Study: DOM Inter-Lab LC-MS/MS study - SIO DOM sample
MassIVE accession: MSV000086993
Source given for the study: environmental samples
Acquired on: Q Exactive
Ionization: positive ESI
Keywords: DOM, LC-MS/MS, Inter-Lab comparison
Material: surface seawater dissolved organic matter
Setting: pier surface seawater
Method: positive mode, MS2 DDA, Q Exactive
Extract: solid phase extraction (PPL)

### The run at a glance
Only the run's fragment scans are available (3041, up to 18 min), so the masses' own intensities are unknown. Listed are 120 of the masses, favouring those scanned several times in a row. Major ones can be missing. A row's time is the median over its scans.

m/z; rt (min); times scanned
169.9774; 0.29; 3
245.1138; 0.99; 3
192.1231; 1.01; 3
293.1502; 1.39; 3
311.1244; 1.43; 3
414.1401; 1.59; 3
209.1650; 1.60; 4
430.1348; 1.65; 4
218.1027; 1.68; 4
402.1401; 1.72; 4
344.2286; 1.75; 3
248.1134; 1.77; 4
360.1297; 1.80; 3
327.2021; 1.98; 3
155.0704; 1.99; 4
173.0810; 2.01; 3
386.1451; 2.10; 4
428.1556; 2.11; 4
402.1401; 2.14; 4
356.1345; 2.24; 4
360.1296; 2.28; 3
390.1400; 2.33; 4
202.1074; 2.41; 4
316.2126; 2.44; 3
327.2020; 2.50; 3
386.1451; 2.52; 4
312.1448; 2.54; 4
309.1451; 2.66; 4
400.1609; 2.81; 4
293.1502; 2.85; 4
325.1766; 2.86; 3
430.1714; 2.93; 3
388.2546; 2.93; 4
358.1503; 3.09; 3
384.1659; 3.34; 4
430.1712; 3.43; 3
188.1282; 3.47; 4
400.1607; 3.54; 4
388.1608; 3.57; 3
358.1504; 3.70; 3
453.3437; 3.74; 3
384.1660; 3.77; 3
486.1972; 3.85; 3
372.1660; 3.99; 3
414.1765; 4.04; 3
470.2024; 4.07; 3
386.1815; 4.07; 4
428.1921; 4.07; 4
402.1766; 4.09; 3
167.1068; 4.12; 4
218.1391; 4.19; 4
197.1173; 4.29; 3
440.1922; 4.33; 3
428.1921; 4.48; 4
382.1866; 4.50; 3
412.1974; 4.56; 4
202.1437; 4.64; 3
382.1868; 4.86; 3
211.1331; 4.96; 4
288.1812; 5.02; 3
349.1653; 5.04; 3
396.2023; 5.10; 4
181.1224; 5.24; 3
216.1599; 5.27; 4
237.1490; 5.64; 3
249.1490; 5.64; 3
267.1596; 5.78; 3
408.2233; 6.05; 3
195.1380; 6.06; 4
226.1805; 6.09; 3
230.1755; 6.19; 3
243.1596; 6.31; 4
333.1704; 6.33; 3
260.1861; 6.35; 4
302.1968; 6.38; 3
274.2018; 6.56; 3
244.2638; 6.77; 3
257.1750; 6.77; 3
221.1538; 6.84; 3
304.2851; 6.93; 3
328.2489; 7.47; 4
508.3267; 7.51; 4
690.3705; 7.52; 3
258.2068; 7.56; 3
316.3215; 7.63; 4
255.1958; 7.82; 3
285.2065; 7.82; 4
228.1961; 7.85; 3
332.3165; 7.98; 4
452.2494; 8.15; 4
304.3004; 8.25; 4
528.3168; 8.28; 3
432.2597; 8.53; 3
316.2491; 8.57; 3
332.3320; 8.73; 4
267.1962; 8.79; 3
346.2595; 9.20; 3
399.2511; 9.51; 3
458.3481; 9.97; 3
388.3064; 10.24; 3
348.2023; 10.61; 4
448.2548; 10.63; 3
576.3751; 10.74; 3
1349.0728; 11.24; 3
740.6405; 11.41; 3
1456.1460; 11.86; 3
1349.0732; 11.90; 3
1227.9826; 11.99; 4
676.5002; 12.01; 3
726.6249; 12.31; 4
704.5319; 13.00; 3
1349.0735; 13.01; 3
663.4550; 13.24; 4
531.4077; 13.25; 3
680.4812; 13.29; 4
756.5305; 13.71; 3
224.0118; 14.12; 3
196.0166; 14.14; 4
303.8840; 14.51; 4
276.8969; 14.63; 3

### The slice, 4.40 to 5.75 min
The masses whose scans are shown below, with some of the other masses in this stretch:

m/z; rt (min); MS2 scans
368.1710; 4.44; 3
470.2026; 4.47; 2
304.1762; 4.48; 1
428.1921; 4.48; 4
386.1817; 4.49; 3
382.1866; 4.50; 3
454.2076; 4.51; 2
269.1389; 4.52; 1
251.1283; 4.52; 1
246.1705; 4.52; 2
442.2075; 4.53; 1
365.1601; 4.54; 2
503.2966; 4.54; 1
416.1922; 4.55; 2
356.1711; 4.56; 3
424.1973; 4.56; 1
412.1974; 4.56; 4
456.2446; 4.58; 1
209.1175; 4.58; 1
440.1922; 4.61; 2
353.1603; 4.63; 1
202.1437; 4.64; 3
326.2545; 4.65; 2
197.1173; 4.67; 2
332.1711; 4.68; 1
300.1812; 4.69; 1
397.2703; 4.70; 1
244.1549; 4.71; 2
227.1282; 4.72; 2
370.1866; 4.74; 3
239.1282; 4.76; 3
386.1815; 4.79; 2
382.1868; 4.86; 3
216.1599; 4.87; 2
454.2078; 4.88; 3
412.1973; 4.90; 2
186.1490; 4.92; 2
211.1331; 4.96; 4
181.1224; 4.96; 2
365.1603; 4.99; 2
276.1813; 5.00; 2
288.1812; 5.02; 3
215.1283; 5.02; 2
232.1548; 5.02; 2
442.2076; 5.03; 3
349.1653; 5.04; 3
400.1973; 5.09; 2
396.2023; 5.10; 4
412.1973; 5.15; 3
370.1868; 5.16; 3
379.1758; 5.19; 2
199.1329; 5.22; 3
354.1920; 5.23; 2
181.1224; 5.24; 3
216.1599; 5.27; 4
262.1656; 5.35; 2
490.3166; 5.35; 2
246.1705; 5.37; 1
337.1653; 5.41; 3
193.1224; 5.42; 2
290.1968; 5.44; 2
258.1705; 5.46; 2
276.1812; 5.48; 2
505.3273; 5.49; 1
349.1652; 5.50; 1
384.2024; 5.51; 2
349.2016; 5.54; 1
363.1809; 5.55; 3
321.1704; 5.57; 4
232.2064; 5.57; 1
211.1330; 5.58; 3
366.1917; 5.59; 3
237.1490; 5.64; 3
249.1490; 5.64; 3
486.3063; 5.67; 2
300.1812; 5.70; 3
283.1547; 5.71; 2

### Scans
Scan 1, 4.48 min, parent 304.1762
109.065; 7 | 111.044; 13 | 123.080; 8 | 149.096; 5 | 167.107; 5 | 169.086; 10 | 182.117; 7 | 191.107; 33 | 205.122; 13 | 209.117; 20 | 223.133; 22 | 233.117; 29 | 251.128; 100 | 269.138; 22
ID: C14H26NO6+; most likely C14H22O6 as [M+NH4]+. No structure assigned. Estimated probability 1.00.
Peak assignments:
269.138 C14H21O5+
251.128 C14H19O4+
233.117 C14H17O3+
223.133 C13H19O3+
209.117 C12H17O3+
205.122 C13H17O2+
191.107 C12H15O2+
182.117 C10H16NO2+
169.086 C9H13O3+
167.107 C10H15O2+
149.096 C10H13O+
111.044 C6H7O2+
109.065 C7H9O+

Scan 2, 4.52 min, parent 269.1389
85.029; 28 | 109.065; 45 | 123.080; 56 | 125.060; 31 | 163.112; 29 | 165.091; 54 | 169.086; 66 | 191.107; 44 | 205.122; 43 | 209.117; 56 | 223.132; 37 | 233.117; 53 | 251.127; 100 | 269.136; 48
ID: Comes out with scan 1, and together they fit one molecule, C14H22O6, as [M+NH4]+ there and [M+H-H2O]+ here. The ion is then C14H21O5+.
Peak assignments:
269.136 C14H21O5+ (precursor)
251.127 C14H19O4+
233.117 C14H17O3+
223.132 C13H19O3+
209.117 C12H17O3+
205.122 C13H17O2+
191.107 C12H15O2+
169.086 C9H13O3+
165.091 C10H13O2+
163.112 C11H15O+
125.060 C7H9O2+
109.065 C7H9O+
85.029 C4H5O2+

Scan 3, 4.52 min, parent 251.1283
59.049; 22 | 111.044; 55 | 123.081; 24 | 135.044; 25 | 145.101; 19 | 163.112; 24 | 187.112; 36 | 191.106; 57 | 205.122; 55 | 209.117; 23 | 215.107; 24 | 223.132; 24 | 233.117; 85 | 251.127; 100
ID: Comes out with scan 1, and the two masses fit one molecule, C14H22O6, as [M+NH4]+ there and [M+H-2H2O]+ here. So this ion is probably C14H19O4+.
Peak assignments:
251.127 C14H19O4+ (precursor)
233.117 C14H17O3+
223.132 C13H19O3+
215.107 C14H15O2+
205.122 C13H17O2+
191.106 C12H15O2+
187.112 C13H15O+
163.112 C11H15O+
145.101 C11H13+
111.044 C6H7O2+

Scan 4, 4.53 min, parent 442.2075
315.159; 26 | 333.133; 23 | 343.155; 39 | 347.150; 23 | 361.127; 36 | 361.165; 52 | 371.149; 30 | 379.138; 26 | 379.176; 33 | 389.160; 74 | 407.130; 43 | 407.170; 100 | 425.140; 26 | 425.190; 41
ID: C21H32NO9+; most likely C21H28O9 as [M+NH4]+. No structure assigned. Estimated probability 0.96.
Peak assignments:
407.170 C21H27O8+
389.160 C21H25O7+
379.176 C20H27O7+
379.138 C19H23O8+
371.149 C21H23O6+
361.165 C20H25O6+
361.127 C19H21O7+
347.150 C19H23O6+
343.155 C20H23O5+
333.133 C18H21O6+
315.159 C19H23O4+

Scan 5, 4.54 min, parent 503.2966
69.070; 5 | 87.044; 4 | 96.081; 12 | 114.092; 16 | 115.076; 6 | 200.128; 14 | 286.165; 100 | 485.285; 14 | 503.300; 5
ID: C24H43N2O9+; most likely C24H42N2O9 as [M+H]+. No structure assigned. Estimated probability 0.93.
Peak assignments:
503.300 C24H43N2O9+ (precursor)
485.285 C24H41N2O8+
286.165 C14H24NO5+
200.128 C10H18NO3+
115.076 C6H11O2+
114.092 C6H12NO+
96.081 C6H10N+
87.044 C4H7O2+
69.070 C5H9+

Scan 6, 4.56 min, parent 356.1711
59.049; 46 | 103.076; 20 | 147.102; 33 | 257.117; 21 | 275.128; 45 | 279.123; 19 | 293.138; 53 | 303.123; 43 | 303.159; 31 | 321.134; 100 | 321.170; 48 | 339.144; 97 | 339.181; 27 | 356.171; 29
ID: Ion formula C17H26NO7+; adduct and structure open. Estimated probability 1.00.
Peak assignments:
356.171 C17H26NO7+ (precursor)
339.144 C17H23O7+
321.134 C17H21O6+
303.123 C17H19O5+
293.138 C16H21O5+
279.123 C15H19O5+
275.128 C16H19O4+
257.117 C16H17O3+
147.102 C7H15O3+
103.076 C5H11O2+
59.049 C3H7O+

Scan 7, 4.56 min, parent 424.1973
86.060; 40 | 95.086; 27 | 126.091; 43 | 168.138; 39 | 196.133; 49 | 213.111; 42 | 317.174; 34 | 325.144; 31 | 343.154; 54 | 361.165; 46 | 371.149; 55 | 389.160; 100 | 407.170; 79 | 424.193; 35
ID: Ion formula C21H30NO8+; adduct and structure open. This ion alone may not settle the call. Estimated probability 0.92.
Peak assignments:
424.193 C21H30NO8+ (precursor)
407.170 C21H27O8+
389.160 C21H25O7+
371.149 C21H23O6+
361.165 C20H25O6+
343.154 C20H23O5+
325.144 C20H21O4+
317.174 C19H25O4+
196.133 C11H18NO2+
168.138 C10H18NO+
126.091 C7H12NO+
95.086 C7H11+
86.060 C4H8NO+

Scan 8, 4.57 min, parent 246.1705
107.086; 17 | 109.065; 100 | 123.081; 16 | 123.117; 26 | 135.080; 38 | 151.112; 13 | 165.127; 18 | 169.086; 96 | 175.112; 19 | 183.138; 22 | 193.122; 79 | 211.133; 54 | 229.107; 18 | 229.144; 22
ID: Ion formula C12H24NO4+; adduct and structure open. Estimated probability 1.00.
Peak assignments:
229.144 C12H21O4+
211.133 C12H19O3+
193.122 C12H17O2+
183.138 C11H19O2+
175.112 C12H15O+
169.086 C9H13O3+
165.127 C11H17O+
151.112 C10H15O+
135.080 C9H11O+
123.117 C9H15+
109.065 C7H9O+
107.086 C8H11+

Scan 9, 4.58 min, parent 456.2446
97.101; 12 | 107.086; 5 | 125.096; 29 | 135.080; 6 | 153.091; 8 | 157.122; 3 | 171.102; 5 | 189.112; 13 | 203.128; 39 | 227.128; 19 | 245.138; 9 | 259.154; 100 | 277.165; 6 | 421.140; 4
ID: C19H38NO11+; most likely C19H34O11 as [M+NH4]+. No structure assigned. Estimated probability 0.99. Likely class: Glycerolipids.
Peak assignments:
277.165 C13H25O6+
259.154 C13H23O5+
245.138 C12H21O5+
227.128 C12H19O4+
203.128 C10H19O4+
189.112 C9H17O4+
171.102 C9H15O3+
153.091 C9H13O2+
135.080 C9H11O+
125.096 C8H13O+
107.086 C8H11+
97.101 C7H13+

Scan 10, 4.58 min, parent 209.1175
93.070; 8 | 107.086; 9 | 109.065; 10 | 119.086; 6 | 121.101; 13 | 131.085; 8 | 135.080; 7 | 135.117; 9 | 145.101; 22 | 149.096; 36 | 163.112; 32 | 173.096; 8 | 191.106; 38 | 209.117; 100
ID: Ion formula C12H17O3+; adduct and structure open. Estimated probability 1.00.
Peak assignments:
209.117 C12H17O3+ (precursor)
191.106 C12H15O2+
173.096 C12H13O+
163.112 C11H15O+
149.096 C10H13O+
145.101 C11H13+
135.117 C10H15+
135.080 C9H11O+
131.085 C10H11+
119.086 C9H11+
109.065 C7H9O+
107.086 C8H11+
93.070 C7H9+

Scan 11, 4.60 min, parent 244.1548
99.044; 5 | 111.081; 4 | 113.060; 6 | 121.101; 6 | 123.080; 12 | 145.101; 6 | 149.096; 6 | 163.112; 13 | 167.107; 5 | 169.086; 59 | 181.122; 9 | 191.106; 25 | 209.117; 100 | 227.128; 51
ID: Ion formula C12H22NO4+; adduct and structure open. Estimated probability 1.00.
Peak assignments:
227.128 C12H19O4+
209.117 C12H17O3+
191.106 C12H15O2+
181.122 C11H17O2+
169.086 C9H13O3+
167.107 C10H15O2+
163.112 C11H15O+
149.096 C10H13O+
145.101 C11H13+
113.060 C6H9O2+
111.081 C7H11O+
99.044 C5H7O2+

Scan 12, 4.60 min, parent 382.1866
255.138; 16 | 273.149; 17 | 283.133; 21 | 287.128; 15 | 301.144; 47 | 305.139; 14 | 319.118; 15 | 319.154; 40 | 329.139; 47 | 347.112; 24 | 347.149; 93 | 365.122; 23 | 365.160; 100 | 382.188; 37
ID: Ion formula C19H28NO7+; adduct and structure open. Estimated probability 1.00.
Peak assignments:
382.188 C19H28NO7+ (precursor)
365.160 C19H25O7+
347.149 C19H23O6+
329.139 C19H21O5+
319.154 C18H23O5+
319.118 C17H19O6+
305.139 C17H21O5+
301.144 C18H21O4+
287.128 C17H19O4+
283.133 C18H19O3+
273.149 C17H21O3+
255.138 C17H19O2+

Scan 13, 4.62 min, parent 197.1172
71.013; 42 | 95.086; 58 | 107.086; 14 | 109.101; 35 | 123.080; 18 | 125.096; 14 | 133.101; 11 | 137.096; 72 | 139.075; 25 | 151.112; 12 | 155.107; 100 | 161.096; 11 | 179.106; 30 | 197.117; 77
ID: Ion formula C11H17O3+; adduct and structure open. Estimated probability 1.00.
Peak assignments:
197.117 C11H17O3+ (precursor)
179.106 C11H15O2+
161.096 C11H13O+
155.107 C9H15O2+
151.112 C10H15O+
139.075 C8H11O2+
137.096 C9H13O+
133.101 C10H13+
125.096 C8H13O+
109.101 C8H13+
107.086 C8H11+
95.086 C7H11+
71.013 C3H3O2+

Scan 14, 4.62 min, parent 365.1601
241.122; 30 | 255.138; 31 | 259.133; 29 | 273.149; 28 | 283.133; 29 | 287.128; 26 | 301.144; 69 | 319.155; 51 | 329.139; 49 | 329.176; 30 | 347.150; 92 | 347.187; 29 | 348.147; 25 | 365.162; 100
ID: Ion formula C19H25O7+; adduct and structure open. Estimated probability 1.00.
Peak assignments:
365.162 C19H25O7+ (precursor)
347.150 C19H23O6+
329.139 C19H21O5+
319.155 C18H23O5+
301.144 C18H21O4+
287.128 C17H19O4+
283.133 C18H19O3+
273.149 C17H21O3+
259.133 C16H19O3+
255.138 C17H19O2+
241.122 C16H17O2+

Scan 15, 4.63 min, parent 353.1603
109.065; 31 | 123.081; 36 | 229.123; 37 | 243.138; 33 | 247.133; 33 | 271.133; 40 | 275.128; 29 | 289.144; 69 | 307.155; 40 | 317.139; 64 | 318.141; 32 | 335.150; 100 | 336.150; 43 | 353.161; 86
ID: Ion formula C18H25O7+; adduct and structure open. Estimated probability 1.00.
Peak assignments:
353.161 C18H25O7+ (precursor)
335.150 C18H23O6+
317.139 C18H21O5+
307.155 C17H23O5+
289.144 C17H21O4+
275.128 C16H19O4+
271.133 C17H19O3+
247.133 C15H19O3+
243.138 C16H19O2+
229.123 C15H17O2+
109.065 C7H9O+

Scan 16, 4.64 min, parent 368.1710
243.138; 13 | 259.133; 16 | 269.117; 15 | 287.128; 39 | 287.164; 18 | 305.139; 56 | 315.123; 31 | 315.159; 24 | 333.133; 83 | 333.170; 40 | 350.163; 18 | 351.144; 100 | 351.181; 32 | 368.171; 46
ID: Ion formula C18H26NO7+; adduct and structure open. Estimated probability 1.00.
Peak assignments:
368.171 C18H26NO7+ (precursor)
351.144 C18H23O7+
333.133 C18H21O6+
315.123 C18H19O5+
305.139 C17H21O5+
287.128 C17H19O4+
269.117 C17H17O3+
259.133 C16H19O3+
243.138 C16H19O2+

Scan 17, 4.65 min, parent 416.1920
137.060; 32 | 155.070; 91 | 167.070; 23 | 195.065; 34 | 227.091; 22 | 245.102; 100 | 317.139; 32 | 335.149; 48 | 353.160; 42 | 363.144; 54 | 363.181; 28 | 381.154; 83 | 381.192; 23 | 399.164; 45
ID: C19H30NO9+; most likely C19H26O9 as [M+NH4]+. No structure assigned. Estimated probability 0.89.
Peak assignments:
399.164 C19H27O9+
381.154 C19H25O8+
363.144 C19H23O7+
353.160 C18H25O7+
335.149 C18H23O6+
317.139 C18H21O5+
245.102 C11H17O6+
227.091 C11H15O5+
195.065 C10H11O4+
167.070 C9H11O3+
155.070 C8H11O3+
137.060 C8H9O2+

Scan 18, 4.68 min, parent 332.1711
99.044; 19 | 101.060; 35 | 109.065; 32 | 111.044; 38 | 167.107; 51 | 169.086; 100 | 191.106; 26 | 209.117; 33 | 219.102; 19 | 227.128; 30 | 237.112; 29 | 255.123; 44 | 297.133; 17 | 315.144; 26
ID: C15H26NO7+; most likely C15H22O7 as [M+NH4]+. No structure assigned. Estimated probability 0.95.
Peak assignments:
315.144 C15H23O7+
297.133 C15H21O6+
255.123 C13H19O5+
237.112 C13H17O4+
227.128 C12H19O4+
219.102 C13H15O3+
209.117 C12H17O3+
191.106 C12H15O2+
169.086 C9H13O3+
167.107 C10H15O2+
111.044 C6H7O2+
109.065 C7H9O+
101.060 C5H9O2+
99.044 C5H7O2+

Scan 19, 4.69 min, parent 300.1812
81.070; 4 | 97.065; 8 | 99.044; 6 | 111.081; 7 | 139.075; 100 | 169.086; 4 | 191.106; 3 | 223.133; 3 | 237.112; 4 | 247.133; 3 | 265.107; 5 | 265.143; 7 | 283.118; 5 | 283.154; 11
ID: C15H26NO5+; most likely C15H22O5 as [M+NH4]+. No structure assigned. Estimated probability 0.97.
Peak assignments:
283.154 C15H23O5+
265.143 C15H21O4+
139.075 C8H11O2+
111.081 C7H11O+
99.044 C5H7O2+
97.065 C6H9O+
81.070 C6H9+

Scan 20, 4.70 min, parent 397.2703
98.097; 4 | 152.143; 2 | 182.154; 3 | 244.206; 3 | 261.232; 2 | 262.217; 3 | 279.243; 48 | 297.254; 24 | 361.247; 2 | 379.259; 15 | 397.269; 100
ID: Ion formula probably C21H37N2O5+. Estimated probability 0.57.
Peak assignments:
397.269 C21H37N2O5+ (precursor)
379.259 C21H35N2O4+
297.254 C17H33N2O2+
279.243 C17H31N2O+
262.217 C17H28NO+
261.232 C17H29N2+
244.206 C17H26N+
182.154 C11H20NO+
98.097 C6H12N+

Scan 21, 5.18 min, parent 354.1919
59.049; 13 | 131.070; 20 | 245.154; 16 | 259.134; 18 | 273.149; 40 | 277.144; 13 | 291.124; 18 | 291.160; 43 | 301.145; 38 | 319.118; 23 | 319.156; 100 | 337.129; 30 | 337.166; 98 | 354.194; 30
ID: C18H28NO6+; most likely C18H24O6 as [M+NH4]+. No structure assigned.

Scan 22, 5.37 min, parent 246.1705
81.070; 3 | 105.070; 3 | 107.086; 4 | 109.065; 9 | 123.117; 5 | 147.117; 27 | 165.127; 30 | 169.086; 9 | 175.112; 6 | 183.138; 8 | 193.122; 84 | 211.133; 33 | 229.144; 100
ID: Tentatively the lipid FA 12:2;O2 (C12H20O4, [M+NH4]+). Estimated probability 0.69.
Peak assignments:
229.144 C12H21O4+
211.133 C12H19O3+
193.122 C12H17O2+
183.138 C11H19O2+
175.112 C12H15O+
169.086 C9H13O3+
165.127 C11H17O+
147.117 C11H15+
123.117 C9H15+
109.065 C7H9O+

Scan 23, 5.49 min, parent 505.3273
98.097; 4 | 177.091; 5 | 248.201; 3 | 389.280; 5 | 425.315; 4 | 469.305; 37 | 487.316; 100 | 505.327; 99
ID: C28H45N2O6+; most likely C28H44N2O6 as [M+H]+. No structure assigned. Estimated probability 0.90.
Peak assignments:
505.327 C28H45N2O6+ (precursor)
487.316 C28H43N2O5+
469.305 C28H41N2O4+
389.280 C23H37N2O3+
177.091 C11H13O2+

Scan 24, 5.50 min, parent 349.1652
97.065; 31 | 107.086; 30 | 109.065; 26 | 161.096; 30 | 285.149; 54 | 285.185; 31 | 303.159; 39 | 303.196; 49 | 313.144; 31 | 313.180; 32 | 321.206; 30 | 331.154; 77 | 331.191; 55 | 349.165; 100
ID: C19H25O6+; most likely C19H24O6 as [M+H]+. No structure assigned. Estimated probability 0.82.
Peak assignments:
349.165 C19H25O6+ (precursor)
331.154 C19H23O5+
313.144 C19H21O4+
303.159 C18H23O4+
285.149 C18H21O3+
161.096 C11H13O+
109.065 C7H9O+
107.086 C8H11+
97.065 C6H9O+

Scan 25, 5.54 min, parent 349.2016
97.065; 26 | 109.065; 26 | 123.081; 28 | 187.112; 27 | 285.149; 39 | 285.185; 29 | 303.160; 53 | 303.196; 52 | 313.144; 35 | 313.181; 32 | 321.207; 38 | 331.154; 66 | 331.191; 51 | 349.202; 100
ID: C20H29O5+; most likely C20H28O5 as [M+H]+. No structure assigned. Estimated probability 0.86.
Peak assignments:
349.202 C20H29O5+ (precursor)
331.191 C20H27O4+
321.207 C19H29O4+
313.181 C20H25O3+
303.196 C19H27O3+
303.160 C18H23O4+
285.185 C19H25O2+
285.149 C18H21O3+
187.112 C13H15O+
109.065 C7H9O+
97.065 C6H9O+

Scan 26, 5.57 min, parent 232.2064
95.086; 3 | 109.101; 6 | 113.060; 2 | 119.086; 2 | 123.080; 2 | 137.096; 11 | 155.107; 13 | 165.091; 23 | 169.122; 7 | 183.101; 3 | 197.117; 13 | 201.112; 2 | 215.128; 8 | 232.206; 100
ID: Fragments with one fitting formula: 119.086 C9H11+, 109.101 C8H13+, 95.086 C7H11+. No confident formula. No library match.

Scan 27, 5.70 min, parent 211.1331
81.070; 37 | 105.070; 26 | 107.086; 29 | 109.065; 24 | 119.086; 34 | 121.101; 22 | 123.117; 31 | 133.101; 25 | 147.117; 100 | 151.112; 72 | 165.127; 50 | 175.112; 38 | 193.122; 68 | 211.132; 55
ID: C12H19O3+; most likely C12H18O3 as [M+H]+. No structure assigned. Estimated probability 0.84.
Peak assignments:
211.132 C12H19O3+ (precursor)
193.122 C12H17O2+
175.112 C12H15O+
165.127 C11H17O+
151.112 C10H15O+
147.117 C11H15+
133.101 C10H13+
123.117 C9H15+
119.086 C9H11+
109.065 C7H9O+
107.086 C8H11+
105.070 C8H9+
81.070 C6H9+

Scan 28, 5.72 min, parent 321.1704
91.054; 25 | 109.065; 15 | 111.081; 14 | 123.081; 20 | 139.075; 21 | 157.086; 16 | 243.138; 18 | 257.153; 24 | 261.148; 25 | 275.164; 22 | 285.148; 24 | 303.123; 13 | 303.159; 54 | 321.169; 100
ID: Ion formula C18H25O5+; adduct and structure open. Estimated probability 0.99.
Peak assignments:
321.169 C18H25O5+ (precursor)
303.159 C18H23O4+
285.148 C18H21O3+
275.164 C17H23O3+
261.148 C16H21O3+
257.153 C17H21O2+
243.138 C16H19O2+
157.086 C8H13O3+
139.075 C8H11O2+
111.081 C7H11O+
109.065 C7H9O+
91.054 C7H7+

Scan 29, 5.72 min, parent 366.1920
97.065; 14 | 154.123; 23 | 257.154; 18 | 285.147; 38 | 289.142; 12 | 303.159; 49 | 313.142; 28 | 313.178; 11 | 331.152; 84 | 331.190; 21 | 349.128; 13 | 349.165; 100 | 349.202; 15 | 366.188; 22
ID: Ion formula C19H28NO6+; adduct and structure open. Estimated probability 1.00.
Peak assignments:
366.188 C19H28NO6+ (precursor)
349.165 C19H25O6+
303.159 C18H23O4+
257.154 C17H21O2+
154.123 C9H16NO+
97.065 C6H9O+

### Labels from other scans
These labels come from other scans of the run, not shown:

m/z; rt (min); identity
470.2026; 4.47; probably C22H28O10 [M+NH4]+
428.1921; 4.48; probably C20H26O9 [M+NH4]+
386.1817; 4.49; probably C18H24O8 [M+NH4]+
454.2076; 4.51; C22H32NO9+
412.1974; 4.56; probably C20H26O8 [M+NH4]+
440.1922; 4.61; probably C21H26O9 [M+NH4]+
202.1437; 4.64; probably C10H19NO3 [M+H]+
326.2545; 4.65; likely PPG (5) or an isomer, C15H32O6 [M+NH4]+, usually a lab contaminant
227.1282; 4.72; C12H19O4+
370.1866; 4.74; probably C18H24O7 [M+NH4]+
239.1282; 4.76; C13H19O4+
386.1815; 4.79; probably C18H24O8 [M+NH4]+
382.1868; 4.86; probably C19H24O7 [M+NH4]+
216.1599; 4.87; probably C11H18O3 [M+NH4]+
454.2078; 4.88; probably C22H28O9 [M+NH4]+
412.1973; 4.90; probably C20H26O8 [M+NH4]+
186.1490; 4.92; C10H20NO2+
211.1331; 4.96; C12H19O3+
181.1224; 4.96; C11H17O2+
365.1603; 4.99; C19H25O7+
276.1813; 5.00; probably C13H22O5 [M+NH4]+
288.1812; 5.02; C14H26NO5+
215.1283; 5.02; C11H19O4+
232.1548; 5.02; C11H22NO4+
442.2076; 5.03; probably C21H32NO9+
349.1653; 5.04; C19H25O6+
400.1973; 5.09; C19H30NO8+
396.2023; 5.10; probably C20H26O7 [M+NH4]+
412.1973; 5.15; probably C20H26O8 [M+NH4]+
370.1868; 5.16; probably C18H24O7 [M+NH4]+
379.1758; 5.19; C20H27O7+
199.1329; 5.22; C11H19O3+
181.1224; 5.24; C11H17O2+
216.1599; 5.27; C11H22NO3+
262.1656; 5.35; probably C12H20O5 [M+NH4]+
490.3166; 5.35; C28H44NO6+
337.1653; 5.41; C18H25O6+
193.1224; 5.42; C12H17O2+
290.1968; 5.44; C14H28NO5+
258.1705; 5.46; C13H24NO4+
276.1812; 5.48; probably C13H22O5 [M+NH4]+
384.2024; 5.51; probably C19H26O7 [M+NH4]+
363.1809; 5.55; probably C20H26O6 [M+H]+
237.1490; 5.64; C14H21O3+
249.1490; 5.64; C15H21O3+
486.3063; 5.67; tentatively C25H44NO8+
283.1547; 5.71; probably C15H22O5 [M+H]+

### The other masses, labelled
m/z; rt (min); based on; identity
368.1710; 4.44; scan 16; C18H26NO7+
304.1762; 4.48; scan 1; probably C14H22O6 [M+NH4]+
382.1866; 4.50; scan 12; C19H28NO7+
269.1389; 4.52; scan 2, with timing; probably [M+H-H2O]+ of the molecule that gives 304.1762 (C14H22O6)
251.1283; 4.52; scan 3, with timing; probably [M+H-2H2O]+ of the molecule that gives 304.1762 (C14H22O6)
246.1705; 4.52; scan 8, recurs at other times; C12H24NO4+ (perhaps background, or a peak's tail)
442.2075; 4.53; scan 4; probably C21H28O9 [M+NH4]+
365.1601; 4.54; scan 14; C19H25O7+
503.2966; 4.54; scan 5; probably C24H42N2O9 [M+H]+
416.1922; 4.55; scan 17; probably C19H26O9 [M+NH4]+
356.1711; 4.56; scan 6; C17H26NO7+
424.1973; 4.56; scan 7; probably C21H30NO8+
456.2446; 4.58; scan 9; probably C19H34O11 [M+NH4]+
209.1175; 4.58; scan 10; C12H17O3+
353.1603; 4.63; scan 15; C18H25O7+
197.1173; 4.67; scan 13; C11H17O3+
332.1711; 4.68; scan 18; probably C15H22O7 [M+NH4]+
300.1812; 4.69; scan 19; probably C15H22O5 [M+NH4]+
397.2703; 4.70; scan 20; tentatively C21H37N2O5+
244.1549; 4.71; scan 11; C12H22NO4+
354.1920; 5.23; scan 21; probably C18H24O6 [M+NH4]+
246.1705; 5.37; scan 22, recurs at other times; tentatively FA 12:2;O2, C12H20O4 [M+NH4]+ (perhaps background, or a peak's tail)
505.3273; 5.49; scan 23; probably C28H44N2O6 [M+H]+
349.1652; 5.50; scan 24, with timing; probably [M+H-H2O]+ of the molecule that gives 384.2024 (C19H26O7)
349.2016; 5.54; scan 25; probably C20H28O5 [M+H]+
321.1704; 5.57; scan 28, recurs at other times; C18H25O5+ (perhaps background, or a peak's tail)
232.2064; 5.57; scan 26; no label
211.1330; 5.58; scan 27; probably C12H18O3 [M+H]+
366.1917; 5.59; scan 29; C19H28NO6+
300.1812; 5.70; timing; probably [M+NH4]+ of the molecule that gives 283.1547 (C15H22O5)

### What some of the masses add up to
- At 4.48 min, 3 masses probably come from one molecule, C14H22O6: 304.1762 [M+NH4]+, 269.1389 [M+H-H2O]+ and 251.1283 [M+H-2H2O]+.
- At 5.51 min, 2 masses probably come from one molecule, C19H26O7: 384.2024 [M+NH4]+ and 349.1652 [M+H-H2O]+.
- At 5.71 min, 2 masses probably come from one molecule, C15H22O5: 283.1547 [M+H]+ and 300.1812 [M+NH4]+.